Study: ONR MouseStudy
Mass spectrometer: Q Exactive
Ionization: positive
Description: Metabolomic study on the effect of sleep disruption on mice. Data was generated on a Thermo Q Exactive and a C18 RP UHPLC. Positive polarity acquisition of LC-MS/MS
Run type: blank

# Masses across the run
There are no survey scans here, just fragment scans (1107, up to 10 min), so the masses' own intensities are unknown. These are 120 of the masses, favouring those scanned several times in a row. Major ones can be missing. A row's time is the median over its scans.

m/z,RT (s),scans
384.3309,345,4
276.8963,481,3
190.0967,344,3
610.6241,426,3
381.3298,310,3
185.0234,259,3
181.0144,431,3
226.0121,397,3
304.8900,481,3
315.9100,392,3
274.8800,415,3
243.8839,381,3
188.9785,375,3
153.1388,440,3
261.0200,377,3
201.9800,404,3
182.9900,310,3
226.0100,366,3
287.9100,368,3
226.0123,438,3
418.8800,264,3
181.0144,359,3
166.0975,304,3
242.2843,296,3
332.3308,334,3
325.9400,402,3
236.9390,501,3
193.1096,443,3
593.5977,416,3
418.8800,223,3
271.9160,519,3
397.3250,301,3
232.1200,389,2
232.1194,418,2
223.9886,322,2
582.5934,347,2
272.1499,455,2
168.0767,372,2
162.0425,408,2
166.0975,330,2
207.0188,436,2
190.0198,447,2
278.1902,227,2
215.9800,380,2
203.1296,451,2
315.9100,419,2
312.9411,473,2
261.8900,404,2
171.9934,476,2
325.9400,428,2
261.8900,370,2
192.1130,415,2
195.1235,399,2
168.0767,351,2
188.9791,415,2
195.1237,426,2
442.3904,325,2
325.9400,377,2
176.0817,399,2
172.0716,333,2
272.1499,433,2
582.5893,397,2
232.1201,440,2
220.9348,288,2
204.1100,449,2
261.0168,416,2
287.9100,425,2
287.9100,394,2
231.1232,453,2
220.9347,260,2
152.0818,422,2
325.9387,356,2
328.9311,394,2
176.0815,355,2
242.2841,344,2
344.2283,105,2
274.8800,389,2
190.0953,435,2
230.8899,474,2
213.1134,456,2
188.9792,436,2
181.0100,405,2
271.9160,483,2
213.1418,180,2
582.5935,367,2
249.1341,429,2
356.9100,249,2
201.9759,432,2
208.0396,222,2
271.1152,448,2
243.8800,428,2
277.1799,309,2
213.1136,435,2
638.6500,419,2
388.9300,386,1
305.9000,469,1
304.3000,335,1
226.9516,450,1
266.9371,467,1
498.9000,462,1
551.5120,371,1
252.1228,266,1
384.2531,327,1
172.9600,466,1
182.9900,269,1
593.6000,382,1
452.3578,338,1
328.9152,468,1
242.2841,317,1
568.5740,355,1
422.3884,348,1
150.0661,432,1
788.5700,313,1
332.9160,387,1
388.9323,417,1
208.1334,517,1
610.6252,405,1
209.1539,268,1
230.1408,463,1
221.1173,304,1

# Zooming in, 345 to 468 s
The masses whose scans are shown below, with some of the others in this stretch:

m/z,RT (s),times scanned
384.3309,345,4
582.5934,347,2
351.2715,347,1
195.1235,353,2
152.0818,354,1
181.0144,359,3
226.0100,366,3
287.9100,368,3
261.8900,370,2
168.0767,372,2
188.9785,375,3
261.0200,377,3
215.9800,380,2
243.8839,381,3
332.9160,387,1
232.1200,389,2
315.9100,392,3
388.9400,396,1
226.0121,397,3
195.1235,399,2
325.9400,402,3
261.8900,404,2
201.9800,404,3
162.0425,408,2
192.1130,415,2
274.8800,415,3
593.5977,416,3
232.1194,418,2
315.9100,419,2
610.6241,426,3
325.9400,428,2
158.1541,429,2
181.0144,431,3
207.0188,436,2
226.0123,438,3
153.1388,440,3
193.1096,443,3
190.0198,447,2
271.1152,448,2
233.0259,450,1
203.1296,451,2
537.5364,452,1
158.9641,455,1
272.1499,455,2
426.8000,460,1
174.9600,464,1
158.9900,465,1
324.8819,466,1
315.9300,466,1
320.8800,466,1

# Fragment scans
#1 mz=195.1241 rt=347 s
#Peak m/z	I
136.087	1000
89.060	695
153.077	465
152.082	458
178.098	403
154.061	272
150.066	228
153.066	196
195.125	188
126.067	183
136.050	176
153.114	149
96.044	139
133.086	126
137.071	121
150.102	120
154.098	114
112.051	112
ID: Losses from the precursor: NH3 to 178.098, C3H6 to 153.077, C2H7N to 150.066, C3H9N to 136.050. Tentative composition C9H15N4O+. Another ion of the same compound would help confirm this. Confidence 0.89.

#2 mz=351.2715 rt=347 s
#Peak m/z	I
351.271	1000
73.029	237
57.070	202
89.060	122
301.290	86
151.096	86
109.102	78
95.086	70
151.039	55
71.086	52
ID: Small ions: 109.102 C8H13+, 95.086 C7H11+, 89.060 C4H9O2+, 73.029 C3H5O2+, 57.070 C4H9+. Candidate ion formulas, none certain: C18H39O6+ 0.37. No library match.

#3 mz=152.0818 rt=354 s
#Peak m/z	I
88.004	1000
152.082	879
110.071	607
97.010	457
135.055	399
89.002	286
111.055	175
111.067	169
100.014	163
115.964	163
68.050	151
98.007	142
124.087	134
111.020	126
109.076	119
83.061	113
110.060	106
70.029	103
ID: Losses from the precursor: NH3 to 135.055, CO to 124.087, C2H2O to 110.071, HNCO to 109.076. Assigned ions: 135.055 C7H7N2O+, 110.071 C5H8N3+. Tentative composition C7H10N3O+.

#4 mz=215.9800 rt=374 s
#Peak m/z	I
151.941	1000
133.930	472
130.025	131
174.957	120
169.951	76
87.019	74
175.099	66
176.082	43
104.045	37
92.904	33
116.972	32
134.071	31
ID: Reads as inorganic or metal-containing ion. Confidence 0.80.

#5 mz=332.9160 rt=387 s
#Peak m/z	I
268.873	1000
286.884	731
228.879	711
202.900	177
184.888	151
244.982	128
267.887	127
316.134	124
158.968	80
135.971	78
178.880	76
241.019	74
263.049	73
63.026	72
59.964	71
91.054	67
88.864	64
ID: Reads as inorganic or metal-containing ion. Confidence 0.80.

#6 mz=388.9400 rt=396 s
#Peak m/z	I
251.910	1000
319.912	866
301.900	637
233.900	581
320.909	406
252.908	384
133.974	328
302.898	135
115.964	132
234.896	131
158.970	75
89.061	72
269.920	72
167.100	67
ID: Reads as inorganic or metal-containing ion. Confidence 0.80.

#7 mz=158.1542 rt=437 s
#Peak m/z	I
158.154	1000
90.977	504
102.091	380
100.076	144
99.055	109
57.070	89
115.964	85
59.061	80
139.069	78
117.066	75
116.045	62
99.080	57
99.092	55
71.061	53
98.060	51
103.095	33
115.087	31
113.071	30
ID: Losses from the precursor: C4H8 to 102.091, C3H9N to 99.080. Ion formula C9H20NO+; adduct and structure open. A better scan would help confirm this.

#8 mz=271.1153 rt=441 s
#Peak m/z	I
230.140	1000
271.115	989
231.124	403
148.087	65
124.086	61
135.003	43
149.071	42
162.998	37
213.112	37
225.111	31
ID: Small ions: 148.087 C8H10N3+, 124.086 C6H10N3+. No formula scored well. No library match.

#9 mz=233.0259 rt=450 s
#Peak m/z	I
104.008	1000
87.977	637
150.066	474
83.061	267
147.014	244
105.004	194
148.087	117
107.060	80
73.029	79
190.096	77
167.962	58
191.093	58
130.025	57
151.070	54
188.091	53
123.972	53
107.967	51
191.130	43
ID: Small ions: 73.029 C3H5O2+. No formula scored well. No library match.

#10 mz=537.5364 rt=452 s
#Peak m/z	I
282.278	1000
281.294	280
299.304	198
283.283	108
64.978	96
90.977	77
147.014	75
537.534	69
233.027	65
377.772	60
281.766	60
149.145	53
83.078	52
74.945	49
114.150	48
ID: Peaks explained: 299.304 C18H39N2O+, 282.278 C18H36NO+, 281.294 C18H37N2+. Tentatively N-[2-(hexadecanoylamino)ethyl]hexadecanamide, CCCCCCCCCCCCCCCC(=O)NCCNC(=O)CCCCCCCCCCCCCCC or a related isomer (C34H68N2O2, [M+H]+). Confidence 0.55. Likely class: Fatty Acyls.

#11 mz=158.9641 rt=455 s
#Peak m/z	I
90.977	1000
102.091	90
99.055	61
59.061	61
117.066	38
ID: Reads as salt cluster ion. Confidence 0.80.

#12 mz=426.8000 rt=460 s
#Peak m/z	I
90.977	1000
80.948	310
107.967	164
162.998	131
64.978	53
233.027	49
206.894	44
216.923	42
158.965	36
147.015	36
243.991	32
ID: Reads as inorganic or metal-containing ion. Confidence 0.80.

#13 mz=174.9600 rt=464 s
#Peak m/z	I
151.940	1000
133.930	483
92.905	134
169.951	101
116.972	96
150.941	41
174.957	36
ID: Reads as inorganic or metal-containing ion. Confidence 0.80.

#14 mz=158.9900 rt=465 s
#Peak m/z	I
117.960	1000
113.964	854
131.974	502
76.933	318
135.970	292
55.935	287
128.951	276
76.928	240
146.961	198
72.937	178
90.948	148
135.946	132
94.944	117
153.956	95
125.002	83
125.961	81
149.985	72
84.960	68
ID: Reads as inorganic or metal-containing ion. Confidence 0.80.

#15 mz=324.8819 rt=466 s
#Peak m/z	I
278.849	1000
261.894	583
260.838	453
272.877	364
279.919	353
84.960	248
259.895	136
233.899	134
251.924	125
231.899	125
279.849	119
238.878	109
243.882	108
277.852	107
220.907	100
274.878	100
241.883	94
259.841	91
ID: Reads as inorganic or metal-containing ion. Confidence 0.80.

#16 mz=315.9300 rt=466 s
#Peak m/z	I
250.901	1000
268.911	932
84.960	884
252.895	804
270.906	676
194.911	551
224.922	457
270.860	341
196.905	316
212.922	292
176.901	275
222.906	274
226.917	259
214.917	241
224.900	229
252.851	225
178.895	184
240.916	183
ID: Reads as inorganic or metal-containing ion. Confidence 0.80.

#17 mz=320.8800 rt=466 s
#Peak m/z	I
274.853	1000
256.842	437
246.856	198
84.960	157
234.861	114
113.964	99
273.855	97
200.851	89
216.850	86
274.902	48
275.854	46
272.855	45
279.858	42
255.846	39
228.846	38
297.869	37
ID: Reads as inorganic or metal-containing ion. Confidence 0.80.

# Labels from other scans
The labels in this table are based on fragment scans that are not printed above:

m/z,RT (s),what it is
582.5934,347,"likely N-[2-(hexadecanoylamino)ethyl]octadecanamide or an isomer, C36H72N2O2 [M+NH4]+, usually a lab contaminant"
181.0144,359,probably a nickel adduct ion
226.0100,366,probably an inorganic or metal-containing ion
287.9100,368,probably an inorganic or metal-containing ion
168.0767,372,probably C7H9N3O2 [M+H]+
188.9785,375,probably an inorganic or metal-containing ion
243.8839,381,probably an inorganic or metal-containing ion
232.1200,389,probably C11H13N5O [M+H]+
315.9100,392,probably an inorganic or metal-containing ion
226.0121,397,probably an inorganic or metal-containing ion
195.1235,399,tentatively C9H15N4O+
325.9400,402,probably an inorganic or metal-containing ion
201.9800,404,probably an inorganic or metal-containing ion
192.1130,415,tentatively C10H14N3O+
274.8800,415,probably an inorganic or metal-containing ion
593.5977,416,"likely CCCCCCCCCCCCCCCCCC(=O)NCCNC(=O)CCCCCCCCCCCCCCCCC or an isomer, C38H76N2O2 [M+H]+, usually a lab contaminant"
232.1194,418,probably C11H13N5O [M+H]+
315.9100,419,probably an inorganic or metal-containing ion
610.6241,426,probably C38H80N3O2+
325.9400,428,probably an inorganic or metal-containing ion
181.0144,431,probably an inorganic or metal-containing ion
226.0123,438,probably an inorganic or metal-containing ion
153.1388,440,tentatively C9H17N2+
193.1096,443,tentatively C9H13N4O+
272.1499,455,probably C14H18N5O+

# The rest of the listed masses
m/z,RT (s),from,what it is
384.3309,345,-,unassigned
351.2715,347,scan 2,unassigned
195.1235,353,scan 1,tentatively C9H15N4O+
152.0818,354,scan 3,tentatively C7H10N3O+
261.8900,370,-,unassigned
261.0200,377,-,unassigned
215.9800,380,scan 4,probably an inorganic or metal-containing ion
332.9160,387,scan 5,probably an inorganic or metal-containing ion
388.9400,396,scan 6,probably an inorganic or metal-containing ion
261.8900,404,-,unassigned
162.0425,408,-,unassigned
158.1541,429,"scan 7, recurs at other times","probably C9H20NO+ (perhaps background, or a peak's tail)"
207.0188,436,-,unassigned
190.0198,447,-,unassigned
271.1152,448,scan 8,unassigned
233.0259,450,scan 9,unassigned
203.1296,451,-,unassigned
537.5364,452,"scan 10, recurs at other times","tentatively N-[2-(hexadecanoylamino)ethyl]hexadecanamide or an isomer, C34H68N2O2 [M+H]+, usually a lab contaminant (perhaps background, or a peak's tail)"
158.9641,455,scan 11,probably a salt cluster ion
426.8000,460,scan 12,probably an inorganic or metal-containing ion
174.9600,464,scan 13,probably an inorganic or metal-containing ion
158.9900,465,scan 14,probably an inorganic or metal-containing ion
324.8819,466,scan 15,probably an inorganic or metal-containing ion
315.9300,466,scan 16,probably an inorganic or metal-containing ion
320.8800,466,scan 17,probably an inorganic or metal-containing ion